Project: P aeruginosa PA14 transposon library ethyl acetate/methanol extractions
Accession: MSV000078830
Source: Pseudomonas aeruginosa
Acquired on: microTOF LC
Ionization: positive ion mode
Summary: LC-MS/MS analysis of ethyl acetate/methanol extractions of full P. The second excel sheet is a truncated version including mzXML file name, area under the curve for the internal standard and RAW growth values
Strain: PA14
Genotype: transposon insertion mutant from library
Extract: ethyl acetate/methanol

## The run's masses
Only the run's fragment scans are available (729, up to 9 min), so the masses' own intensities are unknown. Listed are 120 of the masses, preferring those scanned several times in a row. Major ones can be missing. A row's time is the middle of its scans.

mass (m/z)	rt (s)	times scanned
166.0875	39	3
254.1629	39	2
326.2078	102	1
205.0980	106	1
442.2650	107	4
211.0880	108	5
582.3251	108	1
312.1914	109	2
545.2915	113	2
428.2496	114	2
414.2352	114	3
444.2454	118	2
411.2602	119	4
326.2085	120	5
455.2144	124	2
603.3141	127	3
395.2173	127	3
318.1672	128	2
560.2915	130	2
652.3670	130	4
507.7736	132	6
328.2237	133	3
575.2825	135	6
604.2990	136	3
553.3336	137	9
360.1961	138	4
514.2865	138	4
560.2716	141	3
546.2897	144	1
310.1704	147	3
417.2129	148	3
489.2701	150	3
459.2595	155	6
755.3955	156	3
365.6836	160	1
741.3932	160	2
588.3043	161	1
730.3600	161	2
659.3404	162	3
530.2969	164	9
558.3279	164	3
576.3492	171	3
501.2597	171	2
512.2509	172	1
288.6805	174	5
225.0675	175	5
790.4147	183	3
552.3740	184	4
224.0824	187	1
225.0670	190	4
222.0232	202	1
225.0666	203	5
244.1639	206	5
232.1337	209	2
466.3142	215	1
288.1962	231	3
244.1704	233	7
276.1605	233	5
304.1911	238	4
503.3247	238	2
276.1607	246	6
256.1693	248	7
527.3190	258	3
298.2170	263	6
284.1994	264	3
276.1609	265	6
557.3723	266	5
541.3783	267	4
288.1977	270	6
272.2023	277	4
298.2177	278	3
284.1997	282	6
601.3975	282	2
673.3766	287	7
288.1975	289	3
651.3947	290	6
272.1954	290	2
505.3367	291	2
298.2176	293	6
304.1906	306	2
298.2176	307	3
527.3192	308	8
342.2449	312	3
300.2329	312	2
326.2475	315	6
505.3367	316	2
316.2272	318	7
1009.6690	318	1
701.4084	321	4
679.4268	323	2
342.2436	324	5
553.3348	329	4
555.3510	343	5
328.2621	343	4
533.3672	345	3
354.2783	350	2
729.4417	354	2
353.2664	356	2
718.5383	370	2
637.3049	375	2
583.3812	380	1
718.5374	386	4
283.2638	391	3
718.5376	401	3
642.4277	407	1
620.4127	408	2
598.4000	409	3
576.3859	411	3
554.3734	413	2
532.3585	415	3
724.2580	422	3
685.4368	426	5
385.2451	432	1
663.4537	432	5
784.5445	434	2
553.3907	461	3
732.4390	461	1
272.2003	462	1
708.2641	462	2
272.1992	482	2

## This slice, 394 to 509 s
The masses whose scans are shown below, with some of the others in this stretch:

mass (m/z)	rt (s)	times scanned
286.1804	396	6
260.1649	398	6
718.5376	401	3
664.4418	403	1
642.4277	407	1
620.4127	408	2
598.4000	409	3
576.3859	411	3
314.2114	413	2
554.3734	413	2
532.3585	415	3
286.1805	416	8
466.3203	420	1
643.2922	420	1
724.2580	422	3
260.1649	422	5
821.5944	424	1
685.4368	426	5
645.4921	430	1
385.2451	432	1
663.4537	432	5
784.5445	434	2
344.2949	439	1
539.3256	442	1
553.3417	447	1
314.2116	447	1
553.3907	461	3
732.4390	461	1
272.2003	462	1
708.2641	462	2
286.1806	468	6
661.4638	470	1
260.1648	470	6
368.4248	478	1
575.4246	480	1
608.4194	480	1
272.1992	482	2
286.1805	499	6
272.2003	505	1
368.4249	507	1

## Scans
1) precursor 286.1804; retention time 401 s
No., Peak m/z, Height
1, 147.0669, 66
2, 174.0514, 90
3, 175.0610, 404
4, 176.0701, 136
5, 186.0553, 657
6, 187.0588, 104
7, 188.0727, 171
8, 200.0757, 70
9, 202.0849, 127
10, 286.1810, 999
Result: Reads as calcium adduct ion (CaC15H29NNa+).

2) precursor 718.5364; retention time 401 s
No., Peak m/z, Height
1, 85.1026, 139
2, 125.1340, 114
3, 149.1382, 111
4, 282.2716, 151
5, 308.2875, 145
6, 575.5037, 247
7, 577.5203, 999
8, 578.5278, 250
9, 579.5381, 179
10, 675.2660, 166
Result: C39H77NO8P+; most likely C39H76NO8P as [M+H]+. No structure assigned. Likely class: Glycerophospholipids.
Peak formulas, by exact mass: m/z 579.5381 C37H71O4+ | m/z 578.5278 C33H73NO4P+ | m/z 577.5203 C37H69O4+ | m/z 575.5037 C37H67O4+ | m/z 125.1340 C9H17+ | m/z 85.1026 C6H13+

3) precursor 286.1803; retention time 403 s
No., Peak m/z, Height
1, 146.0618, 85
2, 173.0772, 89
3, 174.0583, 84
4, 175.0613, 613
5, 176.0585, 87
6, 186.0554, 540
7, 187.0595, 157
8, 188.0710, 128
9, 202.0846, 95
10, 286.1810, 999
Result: C18H24NO2+; most likely C18H23NO2 as [M+H]+. No structure assigned. This scan alone may not settle the call.
Ranked candidates for C18H23NO2 [M+H]+: 1-hydroxy-2-(non-1-en-1-yl)quinolin-4-one, CCCCCCCC=Cc1cc(=O)c2ccccc2n1O, p=14% | CCCCCCCC=Cc1[nH]c2ccccc2c(=O)c1O (in silico), p=6% | not listed, p=80%
Peak formulas, by exact mass: m/z 286.1810 precursor | m/z 202.0846 C12H12NO2+ | m/z 188.0710 C11H10NO2+ | m/z 186.0554 C11H8NO2+ | m/z 146.0618 C9H8NO+

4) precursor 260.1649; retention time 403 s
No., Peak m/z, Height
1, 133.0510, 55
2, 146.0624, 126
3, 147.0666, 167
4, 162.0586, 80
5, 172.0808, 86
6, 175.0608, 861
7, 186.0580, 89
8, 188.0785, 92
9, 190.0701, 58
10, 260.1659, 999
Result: Tentatively 2-heptyl-3-hydroxy-4(1H)-Quinolone, CCCCCCCc1nc2ccccc2c(O)c1O or a related isomer (C16H21NO2, [M+H]+).
Ranked candidates for C16H21NO2 [M+H]+: 2-heptyl-3-hydroxy-4(1H)-Quinolone, CCCCCCCc1nc2ccccc2c(O)c1O, p=43% | not listed, p=57%

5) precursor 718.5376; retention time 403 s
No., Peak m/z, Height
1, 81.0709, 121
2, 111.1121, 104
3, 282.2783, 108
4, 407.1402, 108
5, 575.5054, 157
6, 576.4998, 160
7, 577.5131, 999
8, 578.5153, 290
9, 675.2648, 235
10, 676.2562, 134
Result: C39H77NO8P+; most likely C39H76NO8P as [M+H]+. No structure assigned.
Peak formulas, by exact mass: m/z 576.4998 C36H66NO4+ | m/z 575.5054 C37H67O4+ | m/z 282.2783 C18H36NO+ | m/z 81.0709 C6H9+

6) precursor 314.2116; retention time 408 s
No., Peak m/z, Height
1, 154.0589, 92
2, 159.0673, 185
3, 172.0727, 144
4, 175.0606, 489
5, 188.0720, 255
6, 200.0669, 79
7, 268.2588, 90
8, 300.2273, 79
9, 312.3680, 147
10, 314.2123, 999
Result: C20H28NO2+; most likely C20H27NO2 as [M+H]+. No structure assigned.

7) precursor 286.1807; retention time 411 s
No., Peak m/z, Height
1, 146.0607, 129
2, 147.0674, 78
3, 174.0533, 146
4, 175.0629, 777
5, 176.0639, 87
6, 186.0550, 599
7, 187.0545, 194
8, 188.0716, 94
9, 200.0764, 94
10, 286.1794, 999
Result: C18H24NO2+; most likely C18H23NO2 as [M+H]+. No structure assigned.
Ranked candidates for C18H23NO2 [M+H]+: 1-hydroxy-2-(non-1-en-1-yl)quinolin-4-one, CCCCCCCC=Cc1cc(=O)c2ccccc2n1O, p=20% | 1-hydroxy-2-[(E)-non-2-enyl]quinolin-4-one, CCCCCCC=CCc1cc(=O)c2ccccc2n1O, p=5% | not listed, p=75%
Peak formulas, by exact mass: m/z 286.1794 precursor | m/z 188.0716 C11H10NO2+ | m/z 186.0550 C11H8NO2+ | m/z 174.0533 C10H8NO2+ | m/z 146.0607 C9H8NO+

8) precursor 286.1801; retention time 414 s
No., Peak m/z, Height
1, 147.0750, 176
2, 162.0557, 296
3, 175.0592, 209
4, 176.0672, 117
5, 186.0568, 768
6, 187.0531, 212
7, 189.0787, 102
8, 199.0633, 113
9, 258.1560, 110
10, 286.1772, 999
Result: Composition C18H24NO2+; not identified further. This scan alone may not settle the call.

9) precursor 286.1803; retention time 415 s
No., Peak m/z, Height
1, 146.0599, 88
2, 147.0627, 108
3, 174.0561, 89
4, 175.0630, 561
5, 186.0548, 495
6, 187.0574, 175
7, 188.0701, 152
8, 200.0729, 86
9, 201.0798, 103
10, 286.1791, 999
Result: Reads as calcium adduct ion (CaC15H29NNa+).

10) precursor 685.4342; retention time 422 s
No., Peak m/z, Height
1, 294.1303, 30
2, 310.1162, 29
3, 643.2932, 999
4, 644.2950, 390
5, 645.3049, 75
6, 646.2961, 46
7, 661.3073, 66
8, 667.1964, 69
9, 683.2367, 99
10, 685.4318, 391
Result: Tentative composition C42H63NaO4P+. Another ion of the same compound would help confirm this. Some main peaks are unassigned, so the spectrum may be mixed.

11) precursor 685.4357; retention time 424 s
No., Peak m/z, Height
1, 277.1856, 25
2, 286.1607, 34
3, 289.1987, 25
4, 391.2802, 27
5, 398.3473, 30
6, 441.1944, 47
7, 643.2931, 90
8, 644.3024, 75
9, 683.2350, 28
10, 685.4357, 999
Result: Composition C42H63NaO4P+; not identified further. Another ion of the same compound would help confirm this.

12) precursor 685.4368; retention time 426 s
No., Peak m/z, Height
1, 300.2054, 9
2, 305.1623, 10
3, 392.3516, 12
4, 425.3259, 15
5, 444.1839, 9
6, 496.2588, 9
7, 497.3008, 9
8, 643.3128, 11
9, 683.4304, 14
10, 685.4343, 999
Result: Composition C42H63NaO4P+; not identified further. Another ion of the same compound would help confirm this.

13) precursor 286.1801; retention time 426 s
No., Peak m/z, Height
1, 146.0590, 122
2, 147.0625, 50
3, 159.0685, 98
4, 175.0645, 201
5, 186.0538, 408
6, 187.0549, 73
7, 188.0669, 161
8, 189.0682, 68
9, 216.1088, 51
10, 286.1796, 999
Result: C18H24NO2+; most likely C18H23NO2 as [M+H]+. No structure assigned.
Ranked candidates for C18H23NO2 [M+H]+: 1-hydroxy-2-(non-1-en-1-yl)quinolin-4-one, CCCCCCCC=Cc1cc(=O)c2ccccc2n1O, p=31% | 1-hydroxy-2-[(E)-non-2-enyl]quinolin-4-one, CCCCCCC=CCc1cc(=O)c2ccccc2n1O, p=14% | 3-(3-cyclohexylpropyl)-4-hydroxy-1H-quinolin-2-one, O=c1[nH]c2ccccc2c(O)c1CCCC1CCCCC1, p=6% | not listed, p=49%
Peak formulas, by exact mass: m/z 286.1796 precursor | m/z 186.0538 C11H8NO2+ | m/z 146.0590 C9H8NO+

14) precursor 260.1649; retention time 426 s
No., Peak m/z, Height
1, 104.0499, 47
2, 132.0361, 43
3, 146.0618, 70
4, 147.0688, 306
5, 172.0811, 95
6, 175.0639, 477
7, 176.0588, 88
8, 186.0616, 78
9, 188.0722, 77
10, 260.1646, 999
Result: Tentatively 2-heptyl-3-hydroxy-4(1H)-Quinolone, CCCCCCCc1nc2ccccc2c(O)c1O (C16H21NO2, [M+H]+).
Ranked candidates for C16H21NO2 [M+H]+: 2-heptyl-3-hydroxy-4(1H)-Quinolone, CCCCCCCc1nc2ccccc2c(O)c1O, p=56% | not listed, p=44%
Peak formulas, by exact mass: m/z 260.1646 precursor | m/z 188.0722 C11H10NO2+ | m/z 146.0618 C9H8NO+ | m/z 104.0499 C7H6N+

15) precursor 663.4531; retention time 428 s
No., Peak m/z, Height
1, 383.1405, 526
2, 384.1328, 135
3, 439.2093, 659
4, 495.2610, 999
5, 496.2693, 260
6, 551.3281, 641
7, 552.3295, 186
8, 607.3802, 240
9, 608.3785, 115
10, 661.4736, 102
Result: C42H64O4P+; most likely C42H63O4P as [M+H]+. No structure assigned.
Ranked candidates for C42H63O4P [M+H]+: Tris(2,4-di-tert-butylphenyl)phosphate, CC(C)(C)c1ccc(OP(=O)(Oc2ccc(C(C)(C)C)cc2C(C)(C)C)Oc2ccc(C(C)(C)C)cc2C(C)(C)C)c(C(C)(C)C)c1, p=22% | not listed, p=78%
Peak formulas, by exact mass: m/z 551.3281 C34H48O4P+ | m/z 495.2610 C30H40O4P+ | m/z 383.1405 C22H24O4P+

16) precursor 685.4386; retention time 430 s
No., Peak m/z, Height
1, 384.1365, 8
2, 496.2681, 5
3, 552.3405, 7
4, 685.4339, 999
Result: C42H63NaO4P+; most likely C42H63O4P as [M+Na]+. No structure assigned. Another ion of the same compound would help confirm this.

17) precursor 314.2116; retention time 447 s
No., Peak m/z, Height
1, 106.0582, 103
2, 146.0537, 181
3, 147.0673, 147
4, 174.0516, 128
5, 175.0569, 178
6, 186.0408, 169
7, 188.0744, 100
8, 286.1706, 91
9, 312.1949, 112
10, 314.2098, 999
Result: Tentative composition C20H28NO2+. This scan alone may not settle the call.

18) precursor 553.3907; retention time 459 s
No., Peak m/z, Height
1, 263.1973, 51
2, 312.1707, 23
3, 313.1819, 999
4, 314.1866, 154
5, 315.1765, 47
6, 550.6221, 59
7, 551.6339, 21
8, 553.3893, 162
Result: C30H58NaO5S+; most likely C30H58O5S as [M+Na]+. No structure assigned.
Ranked candidates for C30H58O5S [M+Na]+: Didodecyl 3,3'-sulphinylbispropionate, CCCCCCCCCCCCOC(=O)CC[S+]([O-])CCC(=O)OCCCCCCCCCCCC, p=37% | not listed, p=63%
Peak formulas, by exact mass: m/z 553.3893 precursor | m/z 263.1973 C15H28NaO2+

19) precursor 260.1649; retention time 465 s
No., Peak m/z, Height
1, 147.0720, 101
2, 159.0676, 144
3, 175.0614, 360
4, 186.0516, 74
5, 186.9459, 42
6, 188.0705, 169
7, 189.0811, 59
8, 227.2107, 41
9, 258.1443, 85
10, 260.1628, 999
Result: C16H22NO2+; most likely C16H21NO2 as [M+H]+. No structure assigned. This scan alone may not settle the call.
Ranked candidates for C16H21NO2 [M+H]+: 2-heptyl-3-hydroxy-4(1H)-Quinolone, CCCCCCCc1nc2ccccc2c(O)c1O, p=26% | not listed, p=74%
Peak formulas, by exact mass: m/z 260.1628 precursor | m/z 188.0705 C11H10NO2+

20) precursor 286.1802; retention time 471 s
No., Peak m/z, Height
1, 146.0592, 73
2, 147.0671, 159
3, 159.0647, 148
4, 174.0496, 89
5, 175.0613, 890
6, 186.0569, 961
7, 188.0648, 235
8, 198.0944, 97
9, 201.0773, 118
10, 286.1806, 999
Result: Reads as calcium adduct ion (CaC15H29NNa+).

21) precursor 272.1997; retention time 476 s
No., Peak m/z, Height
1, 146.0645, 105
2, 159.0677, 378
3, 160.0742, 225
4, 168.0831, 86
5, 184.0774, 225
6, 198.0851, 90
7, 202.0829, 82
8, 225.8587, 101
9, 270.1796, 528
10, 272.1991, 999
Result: C18H26NO+; most likely C18H25NO as [M+H]+. No structure assigned.

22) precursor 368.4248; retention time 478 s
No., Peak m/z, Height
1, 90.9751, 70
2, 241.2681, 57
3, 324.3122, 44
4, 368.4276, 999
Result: Tentative composition C25H54N+.

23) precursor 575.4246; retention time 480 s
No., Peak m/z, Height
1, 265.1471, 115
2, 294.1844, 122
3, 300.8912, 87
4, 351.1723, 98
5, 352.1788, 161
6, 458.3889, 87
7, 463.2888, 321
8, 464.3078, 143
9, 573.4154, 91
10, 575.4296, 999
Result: Tentative composition C33H60NaO6+. This scan alone may not settle the call.

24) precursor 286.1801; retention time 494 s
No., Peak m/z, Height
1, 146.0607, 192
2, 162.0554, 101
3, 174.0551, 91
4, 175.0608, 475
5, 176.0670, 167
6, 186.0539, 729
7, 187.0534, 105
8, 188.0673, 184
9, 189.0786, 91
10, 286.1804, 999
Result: Tentative composition C18H24NO2+. This scan alone may not settle the call.
Peak formulas, by exact mass: m/z 286.1804 precursor | m/z 186.0539 C11H8NO2+ | m/z 174.0551 C10H8NO2+ | m/z 162.0554 C9H8NO2+ | m/z 146.0607 C9H8NO+

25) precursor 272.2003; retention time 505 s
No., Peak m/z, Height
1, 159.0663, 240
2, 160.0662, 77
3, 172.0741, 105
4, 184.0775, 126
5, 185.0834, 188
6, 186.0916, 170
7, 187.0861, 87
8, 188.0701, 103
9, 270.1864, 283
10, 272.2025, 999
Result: Tentative composition C18H26NO+. This scan alone may not settle the call.

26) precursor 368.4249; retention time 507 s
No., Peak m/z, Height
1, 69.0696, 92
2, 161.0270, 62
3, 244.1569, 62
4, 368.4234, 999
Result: Tentative composition C25H54N+.

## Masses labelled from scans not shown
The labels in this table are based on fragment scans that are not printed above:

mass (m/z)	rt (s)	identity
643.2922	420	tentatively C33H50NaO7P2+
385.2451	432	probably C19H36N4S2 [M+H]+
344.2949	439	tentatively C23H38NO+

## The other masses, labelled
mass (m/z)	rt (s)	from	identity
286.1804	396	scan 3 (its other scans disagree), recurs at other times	probably C18H23NO2 [M+H]+ (perhaps background, or a peak's tail)
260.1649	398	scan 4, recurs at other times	tentatively 2-heptyl-3-hydroxy-4(1H)-Quinolone or an isomer, C16H21NO2 [M+H]+ (perhaps background, or a peak's tail)
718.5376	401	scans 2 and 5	probably C39H76NO8P [M+H]+
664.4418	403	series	likely an ethoxylated polymer, in a series with steps of C2H4O
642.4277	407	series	likely an ethoxylated polymer, in a series with steps of C2H4O
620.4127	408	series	likely an ethoxylated polymer, in a series with steps of C2H4O
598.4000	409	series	likely an ethoxylated polymer, in a series with steps of C2H4O
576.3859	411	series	likely an ethoxylated polymer, in a series with steps of C2H4O
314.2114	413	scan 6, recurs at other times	probably C20H27NO2 [M+H]+ (perhaps background, or a peak's tail)
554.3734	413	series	likely an ethoxylated polymer, in a series with steps of C2H4O
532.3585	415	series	likely an ethoxylated polymer, in a series with steps of C2H4O
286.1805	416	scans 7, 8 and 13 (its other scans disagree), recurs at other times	probably C18H23NO2 [M+H]+ (perhaps background, or a peak's tail)
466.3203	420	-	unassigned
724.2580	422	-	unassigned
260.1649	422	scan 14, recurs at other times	tentatively 2-heptyl-3-hydroxy-4(1H)-Quinolone, C16H21NO2 [M+H]+ (perhaps background, or a peak's tail)
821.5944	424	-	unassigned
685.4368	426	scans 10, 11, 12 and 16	probably C42H63O4P [M+Na]+
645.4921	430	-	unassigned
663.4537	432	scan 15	probably C42H63O4P [M+H]+
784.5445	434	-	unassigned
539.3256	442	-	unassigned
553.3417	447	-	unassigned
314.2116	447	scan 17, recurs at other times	tentatively C20H28NO2+ (perhaps background, or a peak's tail)
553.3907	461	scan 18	probably C30H58O5S [M+Na]+
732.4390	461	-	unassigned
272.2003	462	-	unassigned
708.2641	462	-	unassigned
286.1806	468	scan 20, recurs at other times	probably a calcium adduct ion (perhaps background, or a peak's tail)
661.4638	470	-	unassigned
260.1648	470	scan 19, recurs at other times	probably C16H21NO2 [M+H]+ (perhaps background, or a peak's tail)
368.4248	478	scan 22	tentatively C25H54N+
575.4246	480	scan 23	tentatively C33H60NaO6+
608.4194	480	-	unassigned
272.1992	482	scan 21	probably C18H25NO [M+H]+
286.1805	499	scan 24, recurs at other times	tentatively C18H24NO2+ (perhaps background, or a peak's tail)
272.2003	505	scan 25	tentatively C18H26NO+
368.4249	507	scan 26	tentatively C25H54N+